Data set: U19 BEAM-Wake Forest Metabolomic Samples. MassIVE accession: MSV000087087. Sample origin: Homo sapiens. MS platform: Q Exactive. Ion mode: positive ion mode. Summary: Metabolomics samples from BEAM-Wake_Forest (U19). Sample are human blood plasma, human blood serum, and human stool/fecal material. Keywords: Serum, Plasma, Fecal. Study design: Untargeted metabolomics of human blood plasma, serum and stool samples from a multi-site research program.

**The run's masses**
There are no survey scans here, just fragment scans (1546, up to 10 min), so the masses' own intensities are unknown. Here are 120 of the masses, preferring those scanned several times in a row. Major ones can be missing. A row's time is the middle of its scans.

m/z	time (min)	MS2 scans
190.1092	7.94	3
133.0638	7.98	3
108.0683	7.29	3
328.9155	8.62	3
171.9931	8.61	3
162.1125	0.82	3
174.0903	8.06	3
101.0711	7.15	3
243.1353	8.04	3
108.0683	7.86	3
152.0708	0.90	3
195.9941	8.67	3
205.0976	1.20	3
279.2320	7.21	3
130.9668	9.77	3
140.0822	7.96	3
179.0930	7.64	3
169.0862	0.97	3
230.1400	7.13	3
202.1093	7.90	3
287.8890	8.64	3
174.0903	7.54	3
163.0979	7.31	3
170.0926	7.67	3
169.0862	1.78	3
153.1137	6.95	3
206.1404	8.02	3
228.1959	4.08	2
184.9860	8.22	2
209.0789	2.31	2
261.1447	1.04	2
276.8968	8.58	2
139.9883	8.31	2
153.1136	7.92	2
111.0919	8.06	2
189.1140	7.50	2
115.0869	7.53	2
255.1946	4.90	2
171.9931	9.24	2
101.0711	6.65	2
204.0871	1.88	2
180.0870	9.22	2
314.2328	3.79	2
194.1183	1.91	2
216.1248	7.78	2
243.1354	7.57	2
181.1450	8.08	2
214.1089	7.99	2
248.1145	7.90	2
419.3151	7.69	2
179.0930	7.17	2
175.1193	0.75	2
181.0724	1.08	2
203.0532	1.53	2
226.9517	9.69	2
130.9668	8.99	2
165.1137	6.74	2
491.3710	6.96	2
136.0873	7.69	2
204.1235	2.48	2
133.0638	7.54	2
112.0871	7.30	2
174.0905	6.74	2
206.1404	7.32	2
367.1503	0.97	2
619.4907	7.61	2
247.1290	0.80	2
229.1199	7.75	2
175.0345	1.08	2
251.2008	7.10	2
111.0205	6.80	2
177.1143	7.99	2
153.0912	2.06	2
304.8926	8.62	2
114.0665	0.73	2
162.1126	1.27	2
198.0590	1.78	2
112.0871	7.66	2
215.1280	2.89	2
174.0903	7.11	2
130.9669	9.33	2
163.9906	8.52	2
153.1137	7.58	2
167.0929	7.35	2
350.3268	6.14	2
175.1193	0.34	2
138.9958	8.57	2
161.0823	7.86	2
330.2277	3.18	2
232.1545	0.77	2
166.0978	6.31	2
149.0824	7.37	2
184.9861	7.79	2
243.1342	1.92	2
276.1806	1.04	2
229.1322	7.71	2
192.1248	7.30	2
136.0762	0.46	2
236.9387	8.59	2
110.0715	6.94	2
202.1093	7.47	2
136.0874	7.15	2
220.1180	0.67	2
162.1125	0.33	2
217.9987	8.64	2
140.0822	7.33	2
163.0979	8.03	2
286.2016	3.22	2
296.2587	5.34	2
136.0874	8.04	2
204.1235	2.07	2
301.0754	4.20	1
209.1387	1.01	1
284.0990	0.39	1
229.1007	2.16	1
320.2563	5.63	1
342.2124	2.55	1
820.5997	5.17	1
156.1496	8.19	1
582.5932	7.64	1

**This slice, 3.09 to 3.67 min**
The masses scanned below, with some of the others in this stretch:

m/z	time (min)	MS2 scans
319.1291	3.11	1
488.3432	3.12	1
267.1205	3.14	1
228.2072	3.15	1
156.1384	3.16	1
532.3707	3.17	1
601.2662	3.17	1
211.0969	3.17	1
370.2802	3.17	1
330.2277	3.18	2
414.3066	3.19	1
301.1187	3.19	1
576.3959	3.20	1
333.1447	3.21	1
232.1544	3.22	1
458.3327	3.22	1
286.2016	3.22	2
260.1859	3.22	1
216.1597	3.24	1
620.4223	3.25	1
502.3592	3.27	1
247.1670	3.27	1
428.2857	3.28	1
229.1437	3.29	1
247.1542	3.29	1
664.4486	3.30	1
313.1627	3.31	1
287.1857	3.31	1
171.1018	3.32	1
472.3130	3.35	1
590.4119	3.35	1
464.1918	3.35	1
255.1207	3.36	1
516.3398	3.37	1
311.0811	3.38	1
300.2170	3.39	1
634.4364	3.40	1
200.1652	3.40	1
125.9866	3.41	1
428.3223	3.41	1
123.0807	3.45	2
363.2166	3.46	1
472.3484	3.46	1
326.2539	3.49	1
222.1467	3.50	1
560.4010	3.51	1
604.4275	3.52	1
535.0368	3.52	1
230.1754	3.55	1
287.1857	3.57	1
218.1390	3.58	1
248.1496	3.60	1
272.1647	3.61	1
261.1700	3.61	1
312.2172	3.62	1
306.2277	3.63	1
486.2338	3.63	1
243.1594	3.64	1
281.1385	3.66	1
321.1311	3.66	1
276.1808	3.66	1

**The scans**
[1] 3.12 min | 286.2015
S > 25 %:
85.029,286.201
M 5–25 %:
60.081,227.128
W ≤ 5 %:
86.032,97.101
Composition C15H28NO4+; not identified further. Likely class: Fatty Acyls.
Fragment ions: m/z 286.201 C15H28NO4+ precursor; m/z 227.128 C12H19O4+; m/z 97.101 C7H13+; m/z 85.029 C4H5O2+; m/z 60.081 C3H10N+

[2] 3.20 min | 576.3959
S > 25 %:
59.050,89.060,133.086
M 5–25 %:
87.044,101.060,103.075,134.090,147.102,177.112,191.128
C26H58NO12+; most likely C26H54O12 as [M+NH4]+. No structure assigned.
Chance of each structure for C26H54O12 [M+NH4]+: COCCOCCOCCOCCOCCOCCOCCOCCOCCOCCOCCOC(C)C, p=0.21; CCCOCCOCCOCCOCCOCCOCCOCCOCCOCCOCCOCCOC, p=0.09; CCCOCCOCCOCCOCC(COCCOCCOCCOC)OCCOCCOCCOC, p=0.04; not listed, p=0.66
Fragment ions: m/z 191.128 C9H19O4+; m/z 177.112 C8H17O4+; m/z 147.102 C7H15O3+; m/z 133.086 C6H13O3+; m/z 103.075 C5H11O2+; m/z 101.060 C5H9O2+; m/z 89.060 C4H9O2+; m/z 87.044 C4H7O2+; m/z 59.050 C3H7O+

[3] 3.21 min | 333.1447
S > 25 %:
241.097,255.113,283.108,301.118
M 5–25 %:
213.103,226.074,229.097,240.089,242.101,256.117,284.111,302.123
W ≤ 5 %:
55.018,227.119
C17H21N2O5+; most likely C17H20N2O5 as [M+H]+. No structure assigned.
Fragment ions: m/z 301.118 C16H17N2O4+; m/z 283.108 C16H15N2O3+; m/z 255.113 C15H15N2O2+; m/z 241.097 C14H13N2O2+; m/z 229.097 C13H13N2O2+; m/z 226.074 C13H10N2O2+•; m/z 213.103 C13H13N2O+; m/z 55.018 C3H3O+

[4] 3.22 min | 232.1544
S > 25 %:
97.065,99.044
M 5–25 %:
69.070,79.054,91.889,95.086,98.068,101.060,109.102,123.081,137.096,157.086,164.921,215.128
Composition C11H22NO4+; not identified further.
Fragment ions: m/z 215.128 C11H19O4+; m/z 157.086 C8H13O3+; m/z 137.096 C9H13O+; m/z 123.081 C8H11O+; m/z 109.102 C8H13+; m/z 101.060 C5H9O2+; m/z 99.044 C5H7O2+; m/z 97.065 C6H9O+; m/z 95.086 C7H11+; m/z 79.054 C6H7+; m/z 69.070 C5H9+

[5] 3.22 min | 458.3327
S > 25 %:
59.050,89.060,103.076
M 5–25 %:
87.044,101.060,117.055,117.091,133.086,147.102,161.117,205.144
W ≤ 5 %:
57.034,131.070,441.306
C21H48NO9+; most likely C21H44O9 as [M+NH4]+. No structure assigned. Likely class: Organooxygen compounds.
Chance of each structure for C21H44O9 [M+NH4]+: CCCCOCCOCCOCCOCCOCCOCCOCCOCCOC, p=0.17; not listed, p=0.83
Fragment ions: m/z 441.306 C21H45O9+; m/z 205.144 C10H21O4+; m/z 161.117 C8H17O3+; m/z 147.102 C7H15O3+; m/z 133.086 C6H13O3+; m/z 131.070 C6H11O3+; m/z 117.091 C6H13O2+; m/z 117.055 C5H9O3+; m/z 103.076 C5H11O2+; m/z 101.060 C5H9O2+; m/z 89.060 C4H9O2+; m/z 87.044 C4H7O2+; m/z 59.050 C3H7O+

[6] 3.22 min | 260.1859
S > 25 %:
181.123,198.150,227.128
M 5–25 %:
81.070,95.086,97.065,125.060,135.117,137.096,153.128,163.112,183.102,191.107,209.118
Composition C13H26NO4+; not identified further.
Fragment ions: m/z 198.150 C11H20NO2+; m/z 183.102 C10H15O3+; m/z 181.123 C11H17O2+; m/z 163.112 C11H15O+; m/z 153.128 C10H17O+; m/z 137.096 C9H13O+; m/z 135.117 C10H15+; m/z 125.060 C7H9O2+; m/z 97.065 C6H9O+; m/z 95.086 C7H11+; m/z 81.070 C6H9+

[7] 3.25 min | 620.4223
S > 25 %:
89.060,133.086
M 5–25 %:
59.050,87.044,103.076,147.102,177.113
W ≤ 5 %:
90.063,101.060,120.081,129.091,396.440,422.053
C28H62NO13+; most likely C28H58O13 as [M+NH4]+. No structure assigned. Likely class: Organooxygen compounds.
Fragment ions: m/z 177.113 C8H17O4+; m/z 147.102 C7H15O3+; m/z 133.086 C6H13O3+; m/z 129.091 C7H13O2+; m/z 103.076 C5H11O2+; m/z 89.060 C4H9O2+; m/z 87.044 C4H7O2+; m/z 59.050 C3H7O+

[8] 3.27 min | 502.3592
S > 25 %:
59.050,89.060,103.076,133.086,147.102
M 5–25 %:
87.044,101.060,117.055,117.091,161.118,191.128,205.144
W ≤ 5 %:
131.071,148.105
C23H52NO10+; most likely C23H48O10 as [M+NH4]+. No structure assigned. Likely class: Organooxygen compounds.
Chance of each structure for C23H48O10 [M+NH4]+: CCCCOCCOCCOCCOCCOCCOCCOCCOCCOCCOC, p=0.20; not listed, p=0.80
Fragment ions: m/z 205.144 C10H21O4+; m/z 191.128 C9H19O4+; m/z 161.118 C8H17O3+; m/z 147.102 C7H15O3+; m/z 133.086 C6H13O3+; m/z 117.091 C6H13O2+; m/z 117.055 C5H9O3+; m/z 103.076 C5H11O2+; m/z 101.060 C5H9O2+; m/z 89.060 C4H9O2+; m/z 87.044 C4H7O2+; m/z 59.050 C3H7O+

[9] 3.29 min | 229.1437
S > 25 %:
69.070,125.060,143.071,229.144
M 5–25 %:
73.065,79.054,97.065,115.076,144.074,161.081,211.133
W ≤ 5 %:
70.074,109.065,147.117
Composition C12H21O4+; not identified further.
Fragment ions: m/z 229.144 C12H21O4+ precursor; m/z 211.133 C12H19O3+; m/z 161.081 C7H13O4+; m/z 147.117 C11H15+; m/z 143.071 C7H11O3+; m/z 125.060 C7H9O2+; m/z 115.076 C6H11O2+; m/z 109.065 C7H9O+; m/z 97.065 C6H9O+; m/z 79.054 C6H7+; m/z 73.065 C4H9O+; m/z 69.070 C5H9+

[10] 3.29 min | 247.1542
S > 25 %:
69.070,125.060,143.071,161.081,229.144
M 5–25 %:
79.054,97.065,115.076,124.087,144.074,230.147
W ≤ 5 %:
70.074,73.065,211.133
C12H23O5+; most likely C12H22O5 as [M+H]+. No structure assigned. Likely class: Hydroxy acids and derivatives.
Chance of each structure for C12H22O5 [M+H]+: CC(C)(CO)COC(=O)CCCCCC(=O)O (in silico), p=0.15; 7-(5-hydroxypentoxy)-7-oxoheptanoic acid, O=C(O)CCCCCC(=O)OCCCCCO, p=0.14; not listed, p=0.71
Fragment ions: m/z 229.144 C12H21O4+; m/z 161.081 C7H13O4+; m/z 143.071 C7H11O3+; m/z 125.060 C7H9O2+; m/z 115.076 C6H11O2+; m/z 97.065 C6H9O+; m/z 79.054 C6H7+; m/z 73.065 C4H9O+; m/z 69.070 C5H9+

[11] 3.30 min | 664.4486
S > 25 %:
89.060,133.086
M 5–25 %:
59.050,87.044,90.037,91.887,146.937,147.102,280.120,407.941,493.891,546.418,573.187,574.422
C30H66NO14+; most likely C30H62O14 as [M+NH4]+. No structure assigned. Likely class: Organooxygen compounds. A better scan would help confirm this.
Fragment ions: m/z 147.102 C7H15O3+; m/z 133.086 C6H13O3+; m/z 89.060 C4H9O2+; m/z 87.044 C4H7O2+; m/z 59.050 C3H7O+

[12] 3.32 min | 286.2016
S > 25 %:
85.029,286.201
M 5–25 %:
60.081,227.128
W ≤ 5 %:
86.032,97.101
Composition C15H28NO4+; not identified further. Likely class: Fatty Acyls.
Fragment ions: m/z 286.201 C15H28NO4+ precursor; m/z 227.128 C12H19O4+; m/z 85.029 C4H5O2+; m/z 60.081 C3H10N+

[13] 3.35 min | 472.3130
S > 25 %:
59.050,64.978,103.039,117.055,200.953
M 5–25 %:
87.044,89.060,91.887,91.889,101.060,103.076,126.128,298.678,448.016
C21H46NO10+; most likely C21H42O10 as [M+NH4]+. No structure assigned. Likely class: Carboxylic acids and derivatives.
Chance of each structure: CCCCOCCOCCOCCOCCOCCOCCOCCOCC(=O)OC as [M+NH4]+, p=0.23; COCCOCCOCCOCCOCCOCCOCCOCC(=O)OC(C)(C)C as [M+NH4]+, p=0.13; COCCOCCOCCOCCOCCOCCOCCOCCOCCOCCN as [M+H]+, p=0.06; not listed, p=0.58
Fragment ions: m/z 117.055 C5H9O3+; m/z 103.076 C5H11O2+; m/z 103.039 C4H7O3+; m/z 101.060 C5H9O2+; m/z 89.060 C4H9O2+; m/z 87.044 C4H7O2+; m/z 59.050 C3H7O+

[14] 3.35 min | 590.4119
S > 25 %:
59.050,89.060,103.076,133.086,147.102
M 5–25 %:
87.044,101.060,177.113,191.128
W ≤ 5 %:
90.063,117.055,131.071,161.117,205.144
C27H60NO12+; most likely C27H56O12 as [M+NH4]+. No structure assigned. Likely class: Organooxygen compounds.
Fragment ions: m/z 191.128 C9H19O4+; m/z 177.113 C8H17O4+; m/z 161.117 C8H17O3+; m/z 147.102 C7H15O3+; m/z 133.086 C6H13O3+; m/z 103.076 C5H11O2+; m/z 101.060 C5H9O2+; m/z 89.060 C4H9O2+; m/z 87.044 C4H7O2+; m/z 59.050 C3H7O+

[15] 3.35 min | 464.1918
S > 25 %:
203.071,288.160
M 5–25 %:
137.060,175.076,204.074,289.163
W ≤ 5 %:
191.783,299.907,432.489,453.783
C23H30NO9+; most likely C23H29NO9 as [M+H]+. No structure assigned.
Chance of each structure for C23H29NO9 [M+H]+: COc1cc(C=CC=CC(=O)N2CCCCC2)ccc1OC1OC(C(=O)O)C(O)C(O)C1O (in silico), p=0.21; COc1ccc(C=CC=CC(=O)N2CCCCC2)cc1OC1OC(C(=O)O)C(O)C(O)C1O (in silico), p=0.03; not listed, p=0.76
Fragment ions: m/z 288.160 C17H22NO3+; m/z 203.071 C12H11O3+; m/z 175.076 C11H11O2+; m/z 137.060 C8H9O2+

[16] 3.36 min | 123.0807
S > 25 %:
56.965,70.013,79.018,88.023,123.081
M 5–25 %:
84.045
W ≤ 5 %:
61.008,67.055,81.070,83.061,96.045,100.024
Composition C8H11O+; not identified further. May be an in-source fragment.
Fragment ions: m/z 123.081 C8H11O+ precursor; m/z 81.070 C6H9+; m/z 79.018 C5H3O+

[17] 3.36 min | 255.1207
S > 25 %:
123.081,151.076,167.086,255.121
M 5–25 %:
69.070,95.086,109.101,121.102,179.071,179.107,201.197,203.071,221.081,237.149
Composition C11H20NaO5+; not identified further. Another ion of the same compound would help confirm this.

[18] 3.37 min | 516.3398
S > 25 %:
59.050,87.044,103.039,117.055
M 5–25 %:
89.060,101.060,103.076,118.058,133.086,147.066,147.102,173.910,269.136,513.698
C23H50NO11+; most likely C23H46O11 as [M+NH4]+. No structure assigned.
Chance of each structure for C23H46O11 [M+NH4]+: COCCOCCOCCOCCOCCOCCOCCOCCOCC(=O)OC(C)(C)C, p=0.33; CCCCOCCOCCOCCOCCOCCOCCOCCOCCOCC(=O)OC, p=0.13; not listed, p=0.54
Fragment ions: m/z 147.102 C7H15O3+; m/z 147.066 C6H11O4+; m/z 133.086 C6H13O3+; m/z 117.055 C5H9O3+; m/z 103.076 C5H11O2+; m/z 103.039 C4H7O3+; m/z 101.060 C5H9O2+; m/z 89.060 C4H9O2+; m/z 87.044 C4H7O2+; m/z 59.050 C3H7O+

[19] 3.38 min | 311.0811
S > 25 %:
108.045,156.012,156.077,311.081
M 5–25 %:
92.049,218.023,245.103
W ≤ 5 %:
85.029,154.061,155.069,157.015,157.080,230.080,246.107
[M+H]+ of Sulfadimethoxine (C12H14N4O4S); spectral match. COc1cc(NS(=O)(=O)c2ccc(N)cc2)nc(OC)n1 The spectrum does not separate it from Sulfadoxine (COc1ncnc(NS(=O)(=O)c2ccc(N)cc2)c1OC).
Fragment ions: m/z 311.081 C12H15N4O4S+ precursor; m/z 245.103 C12H13N4O2+; m/z 218.023 C6H8N3O4S+; m/z 156.077 C6H10N3O2+; m/z 156.012 C6H6NO2S+; m/z 154.061 C6H8N3O2+; m/z 108.045 C6H6NO+; m/z 92.049 C6H6N+

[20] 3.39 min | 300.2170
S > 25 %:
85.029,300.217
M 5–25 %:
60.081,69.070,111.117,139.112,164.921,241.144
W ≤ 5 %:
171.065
[M+H]+ of CAR 9:1, C16H29NO4 (rule-based lipid annotation).
Fragment ions: m/z 300.217 C16H30NO4+ precursor; m/z 241.144 C13H21O4+; m/z 139.112 C9H15O+; m/z 111.117 C8H15+; m/z 85.029 C4H5O2+; m/z 69.070 C5H9+; m/z 60.081 C3H10N+

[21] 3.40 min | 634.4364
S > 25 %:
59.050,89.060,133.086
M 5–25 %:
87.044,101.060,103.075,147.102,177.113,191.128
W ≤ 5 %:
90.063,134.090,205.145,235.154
C29H64NO13+; most likely C29H60O13 as [M+NH4]+. No structure assigned.
Fragment ions: m/z 191.128 C9H19O4+; m/z 177.113 C8H17O4+; m/z 147.102 C7H15O3+; m/z 133.086 C6H13O3+; m/z 103.075 C5H11O2+; m/z 101.060 C5H9O2+; m/z 89.060 C4H9O2+; m/z 87.044 C4H7O2+; m/z 59.050 C3H7O+

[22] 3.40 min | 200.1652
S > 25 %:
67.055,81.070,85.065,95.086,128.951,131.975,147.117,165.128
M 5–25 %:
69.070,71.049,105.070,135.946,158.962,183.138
Composition C11H22NO2+; not identified further.
Fragment ions: m/z 183.138 C11H19O2+; m/z 165.128 C11H17O+; m/z 147.117 C11H15+; m/z 105.070 C8H9+; m/z 95.086 C7H11+; m/z 85.065 C5H9O+; m/z 81.070 C6H9+; m/z 71.049 C4H7O+; m/z 69.070 C5H9+; m/z 67.055 C5H7+

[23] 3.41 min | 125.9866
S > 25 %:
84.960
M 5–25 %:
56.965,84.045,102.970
Likely calcium adduct ion: CaC3H4NO2+.

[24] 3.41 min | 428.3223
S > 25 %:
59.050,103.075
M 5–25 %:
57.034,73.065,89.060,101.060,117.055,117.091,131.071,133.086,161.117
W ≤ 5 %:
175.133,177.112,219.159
C20H46NO8+; most likely C20H42O8 as [M+NH4]+. No structure assigned. Likely class: Organooxygen compounds.
Chance of each structure for C20H42O8 [M+NH4]+: CC(O)COC(C)COC(C)COC(C)COC(C)COC(C)COCCO (in silico), p=0.13; CC(CO)OCC(C)OCC(C)OCC(C)OCC(C)OCC(C)OCCO (in silico), p=0.04; not listed, p=0.83
Fragment ions: m/z 219.159 C11H23O4+; m/z 161.117 C8H17O3+; m/z 133.086 C6H13O3+; m/z 131.071 C6H11O3+; m/z 117.091 C6H13O2+; m/z 117.055 C5H9O3+; m/z 103.075 C5H11O2+; m/z 101.060 C5H9O2+; m/z 89.060 C4H9O2+; m/z 73.065 C4H9O+; m/z 59.050 C3H7O+; m/z 57.034 C3H5O+

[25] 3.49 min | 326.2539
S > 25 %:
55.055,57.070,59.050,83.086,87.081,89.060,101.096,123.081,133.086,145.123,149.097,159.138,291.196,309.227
C15H36NO6+; most likely C15H32O6 as [M+NH4]+. No structure assigned.
Chance of each structure for C15H32O6 [M+NH4]+: CCCCOCCOCCCOCCOCCOCCO (in silico), p=0.12; not listed, p=0.88
Fragment ions: m/z 309.227 C15H33O6+; m/z 159.138 C9H19O2+; m/z 149.097 C10H13O+; m/z 145.123 C8H17O2+; m/z 133.086 C6H13O3+; m/z 123.081 C8H11O+; m/z 101.096 C6H13O+; m/z 89.060 C4H9O2+; m/z 87.081 C5H11O+; m/z 83.086 C6H11+; m/z 59.050 C3H7O+; m/z 57.070 C4H9+; m/z 55.055 C4H7+

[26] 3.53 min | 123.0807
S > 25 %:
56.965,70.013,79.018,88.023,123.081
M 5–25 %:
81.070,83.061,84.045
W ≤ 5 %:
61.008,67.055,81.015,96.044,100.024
C8H11O+; most likely C8H10O as [M+H]+. No structure assigned.
Fragment ions: m/z 123.081 C8H11O+ precursor; m/z 81.070 C6H9+; m/z 79.018 C5H3O+

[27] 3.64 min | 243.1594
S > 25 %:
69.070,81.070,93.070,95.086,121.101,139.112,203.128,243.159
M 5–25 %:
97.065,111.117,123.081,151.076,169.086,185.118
Composition C13H23O4+; not identified further.
Fragment ions: m/z 243.159 C13H23O4+ precursor; m/z 203.128 C10H19O4+; m/z 185.118 C10H17O3+; m/z 169.086 C9H13O3+; m/z 139.112 C9H15O+; m/z 123.081 C8H11O+; m/z 121.101 C9H13+; m/z 111.117 C8H15+; m/z 97.065 C6H9O+; m/z 95.086 C7H11+; m/z 93.070 C7H9+; m/z 81.070 C6H9+; m/z 69.070 C5H9+

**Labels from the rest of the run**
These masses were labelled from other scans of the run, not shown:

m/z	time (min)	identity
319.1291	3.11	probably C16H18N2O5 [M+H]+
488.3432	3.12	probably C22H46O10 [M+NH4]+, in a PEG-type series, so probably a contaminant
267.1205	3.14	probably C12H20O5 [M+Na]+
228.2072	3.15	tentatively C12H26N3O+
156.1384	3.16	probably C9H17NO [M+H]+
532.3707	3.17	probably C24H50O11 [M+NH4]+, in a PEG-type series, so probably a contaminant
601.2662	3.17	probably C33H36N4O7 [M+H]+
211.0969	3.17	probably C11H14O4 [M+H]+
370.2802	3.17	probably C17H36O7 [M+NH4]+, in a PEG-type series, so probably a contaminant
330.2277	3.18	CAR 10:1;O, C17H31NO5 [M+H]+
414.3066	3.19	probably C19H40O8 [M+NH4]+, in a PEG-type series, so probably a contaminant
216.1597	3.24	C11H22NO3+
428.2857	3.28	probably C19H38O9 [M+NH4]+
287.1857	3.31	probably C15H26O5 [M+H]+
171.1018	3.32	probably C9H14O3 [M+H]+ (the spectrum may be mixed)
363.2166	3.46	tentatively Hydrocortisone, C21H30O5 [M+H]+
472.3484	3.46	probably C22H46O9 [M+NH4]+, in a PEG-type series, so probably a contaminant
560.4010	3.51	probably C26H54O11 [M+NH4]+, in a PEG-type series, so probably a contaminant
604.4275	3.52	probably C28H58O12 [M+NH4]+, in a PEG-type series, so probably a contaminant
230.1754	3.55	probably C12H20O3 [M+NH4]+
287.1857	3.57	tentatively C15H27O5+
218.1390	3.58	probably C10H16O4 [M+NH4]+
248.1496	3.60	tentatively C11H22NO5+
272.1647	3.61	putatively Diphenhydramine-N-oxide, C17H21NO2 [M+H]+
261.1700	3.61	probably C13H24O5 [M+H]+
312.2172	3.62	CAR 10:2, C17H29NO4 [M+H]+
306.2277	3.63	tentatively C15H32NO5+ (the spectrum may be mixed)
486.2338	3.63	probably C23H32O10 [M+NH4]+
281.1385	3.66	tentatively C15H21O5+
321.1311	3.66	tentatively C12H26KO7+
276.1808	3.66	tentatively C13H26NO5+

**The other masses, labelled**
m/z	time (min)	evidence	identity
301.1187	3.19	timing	probably [M+H-H2O]+ of the molecule that gives 319.1291 (C16H18N2O5)
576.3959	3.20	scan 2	probably C26H54O12 [M+NH4]+, in a PEG-type series, so probably a contaminant
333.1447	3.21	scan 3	probably C17H20N2O5 [M+H]+
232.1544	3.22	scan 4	C11H22NO4+
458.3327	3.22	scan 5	probably C21H44O9 [M+NH4]+, in a PEG-type series, so probably a contaminant
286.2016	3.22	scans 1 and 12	C15H28NO4+
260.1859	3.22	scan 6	C13H26NO4+
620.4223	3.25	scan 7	probably C28H58O13 [M+NH4]+, in a PEG-type series, so probably a contaminant
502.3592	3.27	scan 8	probably C23H48O10 [M+NH4]+, in a PEG-type series, so probably a contaminant
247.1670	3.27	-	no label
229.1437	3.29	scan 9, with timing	probably [M+H-H2O]+ of the molecule that gives 247.1542 (C12H22O5)
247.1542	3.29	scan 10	probably C12H22O5 [M+H]+
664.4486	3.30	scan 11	probably C30H62O14 [M+NH4]+, in a PEG-type series, so probably a contaminant
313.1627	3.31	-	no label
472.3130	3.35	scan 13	probably C21H42O10 [M+NH4]+
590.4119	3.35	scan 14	probably C27H56O12 [M+NH4]+, in a PEG-type series, so probably a contaminant
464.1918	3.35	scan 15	probably C23H29NO9 [M+H]+
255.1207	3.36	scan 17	probably C11H20NaO5+
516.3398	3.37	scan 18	probably C23H46O11 [M+NH4]+
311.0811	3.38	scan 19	putatively Sulfadimethoxine or an isomer, C12H14N4O4S [M+H]+, often an added standard
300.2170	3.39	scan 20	CAR 9:1, C16H29NO4 [M+H]+
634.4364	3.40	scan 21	probably C29H60O13 [M+NH4]+, in a PEG-type series, so probably a contaminant
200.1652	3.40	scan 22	C11H22NO2+
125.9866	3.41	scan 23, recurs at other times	probably a calcium adduct ion (perhaps background, or a peak's tail)
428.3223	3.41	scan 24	probably C20H42O8 [M+NH4]+, in a PEG-type series, so probably a contaminant
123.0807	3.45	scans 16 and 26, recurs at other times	probably C8H10O [M+H]+ (perhaps background, or a peak's tail)
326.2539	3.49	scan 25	probably C15H32O6 [M+NH4]+, in a PEG-type series, so probably a contaminant
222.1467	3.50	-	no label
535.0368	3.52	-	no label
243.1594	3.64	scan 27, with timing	probably [M+H-H2O]+ of the molecule that gives 261.1700 (C13H24O5)

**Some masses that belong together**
- At 3.11 min, 2 masses probably come from one molecule, C16H18N2O5: 319.1291 [M+H]+ and 301.1187 [M+H-H2O]+.
- At 3.29 min, 2 masses probably come from one molecule, C12H22O5: 247.1542 [M+H]+ and 229.1437 [M+H-H2O]+.
- At 3.61 min, 2 masses probably come from one molecule, C13H24O5: 261.1700 [M+H]+ and 243.1594 [M+H-H2O]+.